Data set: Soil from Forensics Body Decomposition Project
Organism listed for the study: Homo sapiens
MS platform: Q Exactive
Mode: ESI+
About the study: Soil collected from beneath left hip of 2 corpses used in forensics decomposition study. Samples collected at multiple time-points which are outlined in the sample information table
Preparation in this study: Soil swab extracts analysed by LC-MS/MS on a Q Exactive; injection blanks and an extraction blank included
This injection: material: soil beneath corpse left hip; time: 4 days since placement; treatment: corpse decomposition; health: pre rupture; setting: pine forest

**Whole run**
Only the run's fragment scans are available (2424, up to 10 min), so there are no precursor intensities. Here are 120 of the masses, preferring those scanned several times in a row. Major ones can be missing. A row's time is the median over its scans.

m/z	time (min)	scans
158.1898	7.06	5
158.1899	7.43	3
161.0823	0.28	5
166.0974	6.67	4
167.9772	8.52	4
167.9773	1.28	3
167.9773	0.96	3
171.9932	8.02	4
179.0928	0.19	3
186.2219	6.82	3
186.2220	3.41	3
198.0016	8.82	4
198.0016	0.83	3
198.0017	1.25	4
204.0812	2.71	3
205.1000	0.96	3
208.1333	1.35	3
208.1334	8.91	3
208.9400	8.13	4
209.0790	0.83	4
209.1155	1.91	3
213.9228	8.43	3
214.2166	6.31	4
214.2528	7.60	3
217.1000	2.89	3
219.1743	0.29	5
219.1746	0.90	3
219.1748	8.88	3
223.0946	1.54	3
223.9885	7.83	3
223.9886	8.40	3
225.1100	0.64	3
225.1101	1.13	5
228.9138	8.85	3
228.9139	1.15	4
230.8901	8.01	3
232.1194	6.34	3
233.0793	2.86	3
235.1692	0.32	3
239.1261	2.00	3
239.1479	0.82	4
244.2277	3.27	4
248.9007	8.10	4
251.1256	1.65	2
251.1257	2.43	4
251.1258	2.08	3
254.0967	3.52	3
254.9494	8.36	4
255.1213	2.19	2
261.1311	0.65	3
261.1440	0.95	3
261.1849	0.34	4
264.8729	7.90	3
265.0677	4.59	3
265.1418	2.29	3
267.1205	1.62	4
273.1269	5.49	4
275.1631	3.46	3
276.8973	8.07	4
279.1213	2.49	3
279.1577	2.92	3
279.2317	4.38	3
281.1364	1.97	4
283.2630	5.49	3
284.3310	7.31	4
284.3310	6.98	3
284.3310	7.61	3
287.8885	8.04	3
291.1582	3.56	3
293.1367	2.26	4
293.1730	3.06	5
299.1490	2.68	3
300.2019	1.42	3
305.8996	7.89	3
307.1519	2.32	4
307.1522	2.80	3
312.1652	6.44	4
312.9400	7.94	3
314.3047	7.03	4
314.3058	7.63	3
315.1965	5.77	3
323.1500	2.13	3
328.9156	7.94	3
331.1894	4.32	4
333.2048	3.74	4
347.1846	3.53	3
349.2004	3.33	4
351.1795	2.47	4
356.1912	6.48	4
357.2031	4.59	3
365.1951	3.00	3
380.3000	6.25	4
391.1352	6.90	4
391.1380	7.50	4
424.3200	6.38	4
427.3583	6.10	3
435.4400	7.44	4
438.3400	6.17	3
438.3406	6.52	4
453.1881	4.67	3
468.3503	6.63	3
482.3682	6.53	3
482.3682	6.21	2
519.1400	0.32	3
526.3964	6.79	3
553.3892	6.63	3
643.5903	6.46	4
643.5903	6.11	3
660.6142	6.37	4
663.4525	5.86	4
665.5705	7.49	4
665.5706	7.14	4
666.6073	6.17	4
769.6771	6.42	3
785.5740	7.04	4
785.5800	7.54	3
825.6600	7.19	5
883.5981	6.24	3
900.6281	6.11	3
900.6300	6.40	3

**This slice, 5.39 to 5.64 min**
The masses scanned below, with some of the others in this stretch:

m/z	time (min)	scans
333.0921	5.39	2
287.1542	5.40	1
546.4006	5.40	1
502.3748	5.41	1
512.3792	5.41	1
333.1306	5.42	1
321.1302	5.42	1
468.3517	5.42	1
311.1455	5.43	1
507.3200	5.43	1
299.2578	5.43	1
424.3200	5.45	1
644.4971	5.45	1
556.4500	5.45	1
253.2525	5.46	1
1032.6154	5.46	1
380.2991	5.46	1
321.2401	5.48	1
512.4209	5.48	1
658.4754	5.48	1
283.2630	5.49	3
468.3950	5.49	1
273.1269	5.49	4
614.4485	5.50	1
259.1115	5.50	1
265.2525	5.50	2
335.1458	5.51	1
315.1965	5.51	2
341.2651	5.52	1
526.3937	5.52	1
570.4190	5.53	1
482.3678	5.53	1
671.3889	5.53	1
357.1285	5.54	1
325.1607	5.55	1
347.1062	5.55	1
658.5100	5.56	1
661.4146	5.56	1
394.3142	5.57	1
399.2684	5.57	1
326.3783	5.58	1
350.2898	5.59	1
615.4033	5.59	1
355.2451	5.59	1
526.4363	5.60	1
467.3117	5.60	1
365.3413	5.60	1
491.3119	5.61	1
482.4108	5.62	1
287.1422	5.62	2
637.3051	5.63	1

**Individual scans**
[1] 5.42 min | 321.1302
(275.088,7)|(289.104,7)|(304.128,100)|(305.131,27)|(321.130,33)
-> Candidate ion formulas, none certain: C21H21OS+, score 0.14; C12H21N2O8+, score 0.12.

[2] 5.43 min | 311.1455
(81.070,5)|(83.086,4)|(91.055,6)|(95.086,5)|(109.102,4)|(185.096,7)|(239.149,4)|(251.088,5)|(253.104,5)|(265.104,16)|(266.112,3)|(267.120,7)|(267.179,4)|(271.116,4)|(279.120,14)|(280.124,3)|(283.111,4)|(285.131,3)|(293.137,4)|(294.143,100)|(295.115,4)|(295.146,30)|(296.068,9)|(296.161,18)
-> Losses from the precursor: CH4O to 279.120, C2H6O to 265.104. Low-mass fragments fit 95.086 C7H11+, 91.055 C7H7+.

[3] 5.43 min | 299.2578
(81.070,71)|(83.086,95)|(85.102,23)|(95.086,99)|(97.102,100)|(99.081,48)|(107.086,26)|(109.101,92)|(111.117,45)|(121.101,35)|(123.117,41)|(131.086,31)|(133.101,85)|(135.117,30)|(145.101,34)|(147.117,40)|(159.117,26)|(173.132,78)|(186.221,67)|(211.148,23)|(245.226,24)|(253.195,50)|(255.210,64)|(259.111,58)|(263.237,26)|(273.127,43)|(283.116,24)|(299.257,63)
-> Composition C18H35O3+; not identified further.
Fragment ions: m/z 81.070 C6H9+; m/z 83.086 C6H11+; m/z 85.102 C6H13+; m/z 95.086 C7H11+; m/z 97.102 C7H13+; m/z 99.081 C6H11O+; m/z 107.086 C8H11+; m/z 109.101 C8H13+; m/z 111.117 C8H15+; m/z 121.101 C9H13+; m/z 123.117 C9H15+; m/z 131.086 C10H11+; m/z 133.101 C10H13+; m/z 135.117 C10H15+; m/z 145.101 C11H13+; m/z 147.117 C11H15+; m/z 159.117 C12H15+; m/z 245.226 C18H29+ loss of 3 H2O; m/z 263.237 C18H31O+ loss of 2 H2O; m/z 299.257 C18H35O3+ precursor

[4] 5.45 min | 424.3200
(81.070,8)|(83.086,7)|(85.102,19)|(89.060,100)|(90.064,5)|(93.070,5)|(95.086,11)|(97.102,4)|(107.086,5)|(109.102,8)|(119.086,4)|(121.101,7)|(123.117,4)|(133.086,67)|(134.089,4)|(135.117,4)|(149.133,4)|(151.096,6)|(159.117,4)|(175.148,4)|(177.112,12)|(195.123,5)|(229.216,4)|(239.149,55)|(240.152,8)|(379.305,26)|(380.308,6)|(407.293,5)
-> Low-mass fragments fit 121.101 C9H13+, 109.102 C8H13+, 107.086 C8H11+, 95.086 C7H11+, 89.060 C4H9O2+, 85.102 C6H13+, 83.086 C6H11+, 81.070 C6H9+. Often a marker: 89.060 (polyethylene glycol unit); isomers are possible.

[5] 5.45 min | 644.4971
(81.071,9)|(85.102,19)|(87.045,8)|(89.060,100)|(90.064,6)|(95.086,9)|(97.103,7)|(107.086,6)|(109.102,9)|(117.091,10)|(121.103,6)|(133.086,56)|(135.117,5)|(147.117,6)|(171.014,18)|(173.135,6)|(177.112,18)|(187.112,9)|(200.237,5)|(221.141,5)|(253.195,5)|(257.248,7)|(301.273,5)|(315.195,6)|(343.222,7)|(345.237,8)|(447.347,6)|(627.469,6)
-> [M+NH4]+ of C32H66O11; a weak lead is CCCCCCCCCCCCOCCOCCOCCOCCOCCOCCOCCOCCOCCOCCO or something close to it.
Fragment ions: m/z 81.071 C6H9+; m/z 85.102 C6H13+; m/z 87.045 C4H7O2+; m/z 89.060 C4H9O2+; m/z 95.086 C7H11+; m/z 97.103 C7H13+; m/z 107.086 C8H11+; m/z 109.102 C8H13+; m/z 117.091 C6H13O2+; m/z 133.086 C6H13O3+; m/z 135.117 C10H15+; m/z 147.117 C11H15+; m/z 177.112 C8H17O4+; m/z 187.112 C13H15O+; m/z 200.237 C13H30N+; m/z 253.195 C19H25+; m/z 257.248 C16H33O2+; m/z 301.273 C18H37O3+; m/z 315.195 C20H27O3+; m/z 627.469 C32H67O11+ loss of NH3

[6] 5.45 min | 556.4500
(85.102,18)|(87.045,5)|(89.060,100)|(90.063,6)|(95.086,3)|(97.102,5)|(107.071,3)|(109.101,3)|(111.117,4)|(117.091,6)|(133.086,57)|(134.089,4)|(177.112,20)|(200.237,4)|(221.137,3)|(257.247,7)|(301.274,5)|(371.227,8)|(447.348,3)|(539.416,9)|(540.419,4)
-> Low-mass fragments fit 89.060 C4H9O2+, 85.102 C6H13+. Often a marker: 89.060 (polyethylene glycol unit); isomers are possible.

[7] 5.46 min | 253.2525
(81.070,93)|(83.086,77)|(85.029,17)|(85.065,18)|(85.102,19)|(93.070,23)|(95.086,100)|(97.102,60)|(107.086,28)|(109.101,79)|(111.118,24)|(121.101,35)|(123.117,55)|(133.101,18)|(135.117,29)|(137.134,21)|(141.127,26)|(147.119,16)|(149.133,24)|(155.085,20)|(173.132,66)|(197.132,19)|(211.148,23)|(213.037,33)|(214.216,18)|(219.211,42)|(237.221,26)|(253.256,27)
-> Composition C17H33O+; not identified further.
Fragment ions: m/z 81.070 C6H9+; m/z 83.086 C6H11+; m/z 85.065 C5H9O+; m/z 85.102 C6H13+; m/z 93.070 C7H9+; m/z 95.086 C7H11+; m/z 97.102 C7H13+; m/z 107.086 C8H11+; m/z 109.101 C8H13+; m/z 121.101 C9H13+; m/z 123.117 C9H15+; m/z 135.117 C10H15+; m/z 141.127 C9H17O+; m/z 219.211 C16H27+; m/z 237.221 C16H29O+ loss of CH4

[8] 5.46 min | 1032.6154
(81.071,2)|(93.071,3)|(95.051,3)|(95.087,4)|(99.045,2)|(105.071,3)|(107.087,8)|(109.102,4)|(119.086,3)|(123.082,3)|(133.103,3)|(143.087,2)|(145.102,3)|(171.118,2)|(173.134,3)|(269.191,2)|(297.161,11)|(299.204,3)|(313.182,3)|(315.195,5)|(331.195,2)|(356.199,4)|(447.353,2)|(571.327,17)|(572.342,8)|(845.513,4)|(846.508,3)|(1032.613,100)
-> Low-mass fragments fit 171.118 C13H15+, 145.102 C11H13+, 143.087 C11H11+, 133.103 C10H13+, 119.086 C9H11+, 109.102 C8H13+, 105.071 C8H9+, 99.045 C5H7O2+, 95.087 C7H11+, 93.071 C7H9+, 81.071 C6H9+.

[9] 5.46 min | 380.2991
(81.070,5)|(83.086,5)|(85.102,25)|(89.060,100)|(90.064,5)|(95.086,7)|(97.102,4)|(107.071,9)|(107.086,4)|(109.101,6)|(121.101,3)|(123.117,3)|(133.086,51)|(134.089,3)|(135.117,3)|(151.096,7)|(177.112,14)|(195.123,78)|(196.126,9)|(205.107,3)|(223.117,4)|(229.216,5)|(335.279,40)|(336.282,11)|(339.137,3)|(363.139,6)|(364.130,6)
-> C19H42NO6+; most likely C19H38O6 as [M+NH4]+. No structure assigned. Likely class: Carboxylic acids and derivatives.
Fragment ions: m/z 81.070 C6H9+; m/z 83.086 C6H11+; m/z 85.102 C6H13+; m/z 89.060 C4H9O2+; m/z 95.086 C7H11+; m/z 107.071 C4H11O3+; m/z 109.101 C8H13+; m/z 133.086 C6H13O3+; m/z 151.096 C6H15O4+; m/z 177.112 C8H17O4+; m/z 195.123 C8H19O5+; m/z 229.216 C14H29O2+; m/z 335.279 C18H39O5+ loss of CH3NO
Chance of each structure for C19H38O6 [M+NH4]+: CCCCCCCCCCOCCOCCOCCOCCOC=O (in silico) (0.18); not listed (0.82)

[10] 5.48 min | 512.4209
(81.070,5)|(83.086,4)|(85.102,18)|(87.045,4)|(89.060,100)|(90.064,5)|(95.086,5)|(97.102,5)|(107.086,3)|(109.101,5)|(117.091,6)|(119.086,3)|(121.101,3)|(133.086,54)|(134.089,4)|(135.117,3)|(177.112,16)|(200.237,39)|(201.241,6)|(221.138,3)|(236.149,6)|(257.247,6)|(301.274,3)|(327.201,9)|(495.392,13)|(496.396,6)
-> Composition C26H58NO8+; not identified further.
Fragment ions: m/z 81.070 C6H9+; m/z 83.086 C6H11+; m/z 85.102 C6H13+; m/z 87.045 C4H7O2+; m/z 89.060 C4H9O2+; m/z 95.086 C7H11+; m/z 97.102 C7H13+; m/z 109.101 C8H13+; m/z 117.091 C6H13O2+; m/z 133.086 C6H13O3+; m/z 177.112 C8H17O4+; m/z 200.237 C13H30N+; m/z 236.149 C10H22NO5+; m/z 257.247 C16H33O2+; m/z 327.201 C14H31O8+; m/z 495.392 C26H55O8+ loss of NH3

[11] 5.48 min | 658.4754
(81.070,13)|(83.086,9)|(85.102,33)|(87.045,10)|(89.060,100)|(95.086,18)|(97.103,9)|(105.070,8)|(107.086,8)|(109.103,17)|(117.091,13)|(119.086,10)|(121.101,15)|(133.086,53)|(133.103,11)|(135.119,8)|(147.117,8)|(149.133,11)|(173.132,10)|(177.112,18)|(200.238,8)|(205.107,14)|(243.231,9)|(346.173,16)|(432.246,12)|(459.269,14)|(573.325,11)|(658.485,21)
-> Low-mass fragments fit 173.132 C13H17+, 149.133 C11H17+, 147.117 C11H15+, 121.101 C9H13+, 119.086 C9H11+, 107.086 C8H11+, 105.070 C8H9+, 95.086 C7H11+, 89.060 C4H9O2+, 87.045 C4H7O2+, 85.102 C6H13+, 83.086 C6H11+, 81.070 C6H9+. Often a marker: 89.060 (polyethylene glycol unit); isomers are possible.

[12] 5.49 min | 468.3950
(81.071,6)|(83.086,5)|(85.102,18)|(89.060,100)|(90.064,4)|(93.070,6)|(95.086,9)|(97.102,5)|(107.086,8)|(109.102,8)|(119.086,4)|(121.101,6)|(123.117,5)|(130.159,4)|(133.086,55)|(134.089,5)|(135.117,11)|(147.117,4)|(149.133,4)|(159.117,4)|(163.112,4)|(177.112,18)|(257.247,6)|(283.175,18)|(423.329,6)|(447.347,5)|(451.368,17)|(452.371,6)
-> Losses from the precursor: NH3 to 451.368. Low-mass fragments fit 135.117 C10H15+, 121.101 C9H13+, 109.102 C8H13+, 107.086 C8H11+, 97.102 C7H13+, 95.086 C7H11+, 93.070 C7H9+, 89.060 C4H9O2+, 85.102 C6H13+, 81.071 C6H9+. Often a marker: 89.060 (polyethylene glycol unit); isomers are possible.

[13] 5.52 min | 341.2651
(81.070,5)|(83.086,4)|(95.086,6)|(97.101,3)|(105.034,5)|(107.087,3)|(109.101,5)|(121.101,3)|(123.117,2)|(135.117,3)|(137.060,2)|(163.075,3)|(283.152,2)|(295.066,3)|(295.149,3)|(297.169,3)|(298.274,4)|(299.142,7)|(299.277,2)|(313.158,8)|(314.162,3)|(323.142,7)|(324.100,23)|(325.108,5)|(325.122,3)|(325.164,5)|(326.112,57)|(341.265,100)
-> Low-mass fragments fit 121.101 C9H13+, 109.101 C8H13+, 97.101 C7H13+, 95.086 C7H11+, 83.086 C6H11+, 81.070 C6H9+.

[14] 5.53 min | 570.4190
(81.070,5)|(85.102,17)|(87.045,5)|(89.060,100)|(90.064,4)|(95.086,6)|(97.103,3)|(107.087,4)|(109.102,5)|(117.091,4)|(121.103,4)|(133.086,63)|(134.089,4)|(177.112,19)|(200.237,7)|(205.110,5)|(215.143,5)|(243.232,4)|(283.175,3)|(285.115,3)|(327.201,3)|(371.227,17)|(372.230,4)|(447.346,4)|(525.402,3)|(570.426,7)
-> C28H60NO10+; most likely C28H56O10 as [M+NH4]+. No structure assigned.
Fragment ions: m/z 81.070 C6H9+; m/z 85.102 C6H13+; m/z 87.045 C4H7O2+; m/z 89.060 C4H9O2+; m/z 95.086 C7H11+; m/z 109.102 C8H13+; m/z 117.091 C6H13O2+; m/z 133.086 C6H13O3+; m/z 177.112 C8H17O4+; m/z 200.237 C13H30N+; m/z 215.143 C15H19O+; m/z 243.232 C15H31O2+; m/z 371.227 C16H35O9+; m/z 570.426 C28H60NO10+ precursor

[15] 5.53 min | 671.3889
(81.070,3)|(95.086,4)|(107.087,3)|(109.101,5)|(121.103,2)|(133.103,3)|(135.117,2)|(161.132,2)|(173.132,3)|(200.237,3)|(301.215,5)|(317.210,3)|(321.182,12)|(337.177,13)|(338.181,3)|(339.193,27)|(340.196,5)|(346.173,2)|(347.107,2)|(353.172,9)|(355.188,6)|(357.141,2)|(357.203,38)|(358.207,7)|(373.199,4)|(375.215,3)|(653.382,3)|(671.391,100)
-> C40H56NaO7+; most likely C40H56O7 as [M+Na]+. No structure assigned.
Fragment ions: m/z 81.070 C6H9+; m/z 95.086 C7H11+; m/z 109.101 C8H13+; m/z 135.117 C10H15+; m/z 161.132 C12H17+; m/z 173.132 C13H17+; m/z 321.182 C20H26NaO2+; m/z 337.177 C20H26NaO3+; m/z 339.193 C20H28NaO3+; m/z 353.172 C20H26NaO4+; m/z 355.188 C20H28NaO4+; m/z 357.203 C20H30NaO4+; m/z 653.382 C40H54NaO6+ loss of H2O; m/z 671.391 C40H56NaO7+ precursor

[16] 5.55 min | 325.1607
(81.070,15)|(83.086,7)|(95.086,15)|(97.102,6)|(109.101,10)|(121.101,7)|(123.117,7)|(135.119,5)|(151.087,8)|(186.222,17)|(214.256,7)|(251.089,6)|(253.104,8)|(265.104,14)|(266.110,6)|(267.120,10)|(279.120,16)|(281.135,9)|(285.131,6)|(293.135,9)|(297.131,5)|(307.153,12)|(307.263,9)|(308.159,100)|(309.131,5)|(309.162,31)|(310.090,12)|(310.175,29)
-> Losses from the precursor: C2H6O to 279.120. Low-mass fragments fit 123.117 C9H15+, 121.101 C9H13+, 109.101 C8H13+, 97.102 C7H13+, 95.086 C7H11+, 83.086 C6H11+, 81.070 C6H9+.

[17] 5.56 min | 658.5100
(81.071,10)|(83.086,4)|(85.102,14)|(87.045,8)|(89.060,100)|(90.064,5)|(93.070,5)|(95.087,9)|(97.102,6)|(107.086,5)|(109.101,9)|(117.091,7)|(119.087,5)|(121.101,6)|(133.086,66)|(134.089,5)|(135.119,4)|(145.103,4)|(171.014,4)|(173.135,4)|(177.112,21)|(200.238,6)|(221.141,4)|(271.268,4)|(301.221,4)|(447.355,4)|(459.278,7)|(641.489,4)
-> [M+NH4]+ of C33H68O11; a weak lead is C13-Alcohol-10-ethoxylate, CCCCCCCCCCCCCOCCOCCOCCOCCOCCOCCOCCOCCOCCOCCO or something close to it.
Fragment ions: m/z 81.071 C6H9+; m/z 85.102 C6H13+; m/z 87.045 C4H7O2+; m/z 89.060 C4H9O2+; m/z 93.070 C7H9+; m/z 97.102 C7H13+; m/z 107.086 C8H11+; m/z 109.101 C8H13+; m/z 117.091 C6H13O2+; m/z 121.101 C9H13+; m/z 133.086 C6H13O3+; m/z 177.112 C8H17O4+; m/z 200.238 C13H30N+; m/z 459.278 C20H43O11+
Chance of each structure for C33H68O11 [M+NH4]+: C13-Alcohol-10-ethoxylate, CCCCCCCCCCCCCOCCOCCOCCOCCOCCOCCOCCOCCOCCOCCO (0.41); CC(C)CCCCCCCCCCOCCOCCOCCOCCOCCOCCOCCOCCOCCOCCO (0.05); not listed (0.54)

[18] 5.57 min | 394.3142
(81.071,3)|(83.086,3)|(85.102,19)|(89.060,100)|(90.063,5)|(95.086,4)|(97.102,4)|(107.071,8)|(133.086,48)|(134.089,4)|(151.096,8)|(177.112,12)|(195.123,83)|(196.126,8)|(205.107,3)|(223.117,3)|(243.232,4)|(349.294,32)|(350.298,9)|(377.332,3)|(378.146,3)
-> C20H44NO6+; most likely C20H40O6 as [M+NH4]+. No structure assigned.
Fragment ions: m/z 85.102 C6H13+; m/z 89.060 C4H9O2+; m/z 95.086 C7H11+; m/z 107.071 C4H11O3+; m/z 133.086 C6H13O3+; m/z 151.096 C6H15O4+; m/z 177.112 C8H17O4+; m/z 195.123 C8H19O5+; m/z 349.294 C19H41O5+ loss of CH3NO
Chance of each structure for C20H40O6 [M+NH4]+: CCCCCCCCCCCOCCOCCOCCOCCOC=O (in silico) (0.11); CCCCCCCCC=COCCOCCOCCOCCOCCO (in silico) (0.03); not listed (0.86)

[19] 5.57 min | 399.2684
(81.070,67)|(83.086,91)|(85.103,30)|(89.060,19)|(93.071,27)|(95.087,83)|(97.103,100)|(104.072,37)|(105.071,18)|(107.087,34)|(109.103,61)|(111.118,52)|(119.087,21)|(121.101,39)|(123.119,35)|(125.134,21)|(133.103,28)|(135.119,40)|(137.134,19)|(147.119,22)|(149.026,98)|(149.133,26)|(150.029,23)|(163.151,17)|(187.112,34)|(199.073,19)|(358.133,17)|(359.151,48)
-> Low-mass fragments fit 149.133 C11H17+, 121.101 C9H13+, 89.060 C4H9O2+, 83.086 C6H11+, 81.070 C6H9+. Often a marker: 89.060 (polyethylene glycol unit); isomers are possible.

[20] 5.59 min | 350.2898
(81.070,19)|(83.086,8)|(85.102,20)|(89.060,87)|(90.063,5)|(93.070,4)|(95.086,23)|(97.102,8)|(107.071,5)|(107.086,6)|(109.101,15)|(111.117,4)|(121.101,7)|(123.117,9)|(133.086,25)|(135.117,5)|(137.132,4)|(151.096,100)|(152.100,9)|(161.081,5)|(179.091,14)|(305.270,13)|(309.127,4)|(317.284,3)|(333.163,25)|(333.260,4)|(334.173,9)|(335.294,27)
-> C18H40NO5+; most likely C18H36O5 as [M+NH4]+. No structure assigned.
Fragment ions: m/z 81.070 C6H9+; m/z 83.086 C6H11+; m/z 85.102 C6H13+; m/z 93.070 C7H9+; m/z 95.086 C7H11+; m/z 97.102 C7H13+; m/z 107.071 C4H11O3+; m/z 107.086 C8H11+; m/z 109.101 C8H13+; m/z 121.101 C9H13+; m/z 123.117 C9H15+; m/z 135.117 C10H15+; m/z 137.132 C10H17+; m/z 151.096 C6H15O4+; m/z 161.081 C7H13O4+; m/z 179.091 C7H15O5+; m/z 305.270 C17H37O4+ loss of CH3NO
Chance of each structure for C18H36O5 [M+NH4]+: CCCCCCCCCCCOCCOCCOCCOC=O (in silico) (0.15); not listed (0.85)

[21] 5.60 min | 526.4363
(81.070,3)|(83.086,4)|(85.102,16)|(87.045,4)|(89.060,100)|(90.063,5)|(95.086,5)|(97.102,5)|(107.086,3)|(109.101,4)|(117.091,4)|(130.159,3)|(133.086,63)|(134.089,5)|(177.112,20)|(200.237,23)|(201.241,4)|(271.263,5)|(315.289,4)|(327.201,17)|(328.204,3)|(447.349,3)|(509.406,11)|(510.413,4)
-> Composition C27H60NO8+; not identified further. Likely class: Organooxygen compounds.
Fragment ions: m/z 83.086 C6H11+; m/z 85.102 C6H13+; m/z 87.045 C4H7O2+; m/z 95.086 C7H11+; m/z 97.102 C7H13+; m/z 109.101 C8H13+; m/z 117.091 C6H13O2+; m/z 200.237 C13H30N+; m/z 271.263 C17H35O2+; m/z 327.201 C14H31O8+; m/z 509.406 C27H57O8+ loss of NH3

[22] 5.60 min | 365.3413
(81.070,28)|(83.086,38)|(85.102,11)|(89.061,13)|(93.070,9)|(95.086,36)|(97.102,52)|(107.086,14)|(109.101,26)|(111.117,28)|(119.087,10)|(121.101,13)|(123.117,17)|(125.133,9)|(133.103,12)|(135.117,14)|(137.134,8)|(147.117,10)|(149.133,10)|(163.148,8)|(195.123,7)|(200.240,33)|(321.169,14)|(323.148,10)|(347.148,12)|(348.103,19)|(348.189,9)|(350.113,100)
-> Composition C24H45O2+; not identified further.
Fragment ions: m/z 81.070 C6H9+; m/z 83.086 C6H11+; m/z 85.102 C6H13+; m/z 93.070 C7H9+; m/z 95.086 C7H11+; m/z 97.102 C7H13+; m/z 107.086 C8H11+; m/z 109.101 C8H13+; m/z 111.117 C8H15+; m/z 121.101 C9H13+; m/z 123.117 C9H15+; m/z 125.133 C9H17+; m/z 135.117 C10H15+; m/z 147.117 C11H15+; m/z 149.133 C11H17+; m/z 163.148 C12H19+

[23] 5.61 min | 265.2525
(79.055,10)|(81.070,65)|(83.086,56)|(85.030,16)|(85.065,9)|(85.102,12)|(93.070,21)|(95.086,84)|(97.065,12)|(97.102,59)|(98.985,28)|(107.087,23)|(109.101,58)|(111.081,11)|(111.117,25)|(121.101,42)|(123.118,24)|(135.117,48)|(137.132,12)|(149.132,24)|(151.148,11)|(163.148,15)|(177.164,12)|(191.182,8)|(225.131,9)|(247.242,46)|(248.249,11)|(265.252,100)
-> Composition C18H33O+; not identified further.
Fragment ions: m/z 79.055 C6H7+; m/z 81.070 C6H9+; m/z 83.086 C6H11+; m/z 85.065 C5H9O+; m/z 85.102 C6H13+; m/z 93.070 C7H9+; m/z 95.086 C7H11+; m/z 97.065 C6H9O+; m/z 97.102 C7H13+; m/z 109.101 C8H13+; m/z 111.081 C7H11O+; m/z 111.117 C8H15+; m/z 121.101 C9H13+; m/z 135.117 C10H15+; m/z 137.132 C10H17+; m/z 149.132 C11H17+; m/z 151.148 C11H19+; m/z 163.148 C12H19+; m/z 177.164 C13H21+ loss of C5H12O; m/z 247.242 C18H31+ loss of H2O; m/z 265.252 C18H33O+ precursor

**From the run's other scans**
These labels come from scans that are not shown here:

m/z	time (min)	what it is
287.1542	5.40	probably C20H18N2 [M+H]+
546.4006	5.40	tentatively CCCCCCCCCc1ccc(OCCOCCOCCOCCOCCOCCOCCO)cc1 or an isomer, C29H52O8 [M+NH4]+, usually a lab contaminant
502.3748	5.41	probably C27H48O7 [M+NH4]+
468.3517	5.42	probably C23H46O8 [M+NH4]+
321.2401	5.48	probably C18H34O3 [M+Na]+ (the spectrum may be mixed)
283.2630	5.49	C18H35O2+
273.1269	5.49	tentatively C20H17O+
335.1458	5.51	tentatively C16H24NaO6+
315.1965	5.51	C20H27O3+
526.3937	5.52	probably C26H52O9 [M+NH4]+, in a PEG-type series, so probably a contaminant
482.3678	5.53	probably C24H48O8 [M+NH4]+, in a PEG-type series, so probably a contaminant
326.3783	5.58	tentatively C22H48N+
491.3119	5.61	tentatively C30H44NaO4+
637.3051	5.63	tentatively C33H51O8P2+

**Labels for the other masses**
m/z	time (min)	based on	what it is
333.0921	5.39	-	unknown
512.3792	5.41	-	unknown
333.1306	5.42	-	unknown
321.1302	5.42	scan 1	unknown
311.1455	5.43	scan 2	unknown
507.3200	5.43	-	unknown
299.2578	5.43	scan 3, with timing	probably [M+H]+ of the molecule that gives 321.2401 (C18H34O3)
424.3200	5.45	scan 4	unknown
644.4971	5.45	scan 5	tentatively CCCCCCCCCCCCOCCOCCOCCOCCOCCOCCOCCOCCOCCOCCO or an isomer, C32H66O11 [M+NH4]+, usually a lab contaminant
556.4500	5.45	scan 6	unknown
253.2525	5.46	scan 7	C17H33O+
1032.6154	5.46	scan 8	unknown
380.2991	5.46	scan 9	probably C19H38O6 [M+NH4]+
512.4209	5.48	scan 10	C26H58NO8+
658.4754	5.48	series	probably an ethoxylated polymer, one of a series with steps of C2H4O
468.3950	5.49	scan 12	unknown
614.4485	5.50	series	probably an ethoxylated polymer, one of a series with steps of C2H4O
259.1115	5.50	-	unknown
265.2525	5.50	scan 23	C18H33O+
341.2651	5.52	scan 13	unknown
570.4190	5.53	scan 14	probably C28H56O10 [M+NH4]+, in a PEG-type series, so probably a contaminant
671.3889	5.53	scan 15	probably C40H56O7 [M+Na]+
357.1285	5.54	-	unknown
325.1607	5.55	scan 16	unknown
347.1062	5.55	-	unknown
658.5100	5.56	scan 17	tentatively C13-Alcohol-10-ethoxylate or an isomer, C33H68O11 [M+NH4]+, usually a lab contaminant
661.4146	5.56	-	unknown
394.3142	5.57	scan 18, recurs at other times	probably C20H40O6 [M+NH4]+ (perhaps background, or a peak's tail)
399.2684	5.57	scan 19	unknown
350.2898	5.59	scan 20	probably C18H36O5 [M+NH4]+
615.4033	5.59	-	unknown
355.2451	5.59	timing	probably [M+Na]+ of the molecule that gives 350.2898 (C18H36O5)
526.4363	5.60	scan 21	C27H60NO8+
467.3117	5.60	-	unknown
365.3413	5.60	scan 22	C24H45O2+
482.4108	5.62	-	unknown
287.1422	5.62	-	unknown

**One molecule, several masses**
- At 5.48 min, 2 masses probably come from one molecule, C18H34O3: 321.2401 [M+Na]+ and 299.2578 [M+H]+.
- At 5.59 min, 2 masses probably come from one molecule, C18H36O5: 350.2898 [M+NH4]+ and 355.2451 [M+Na]+.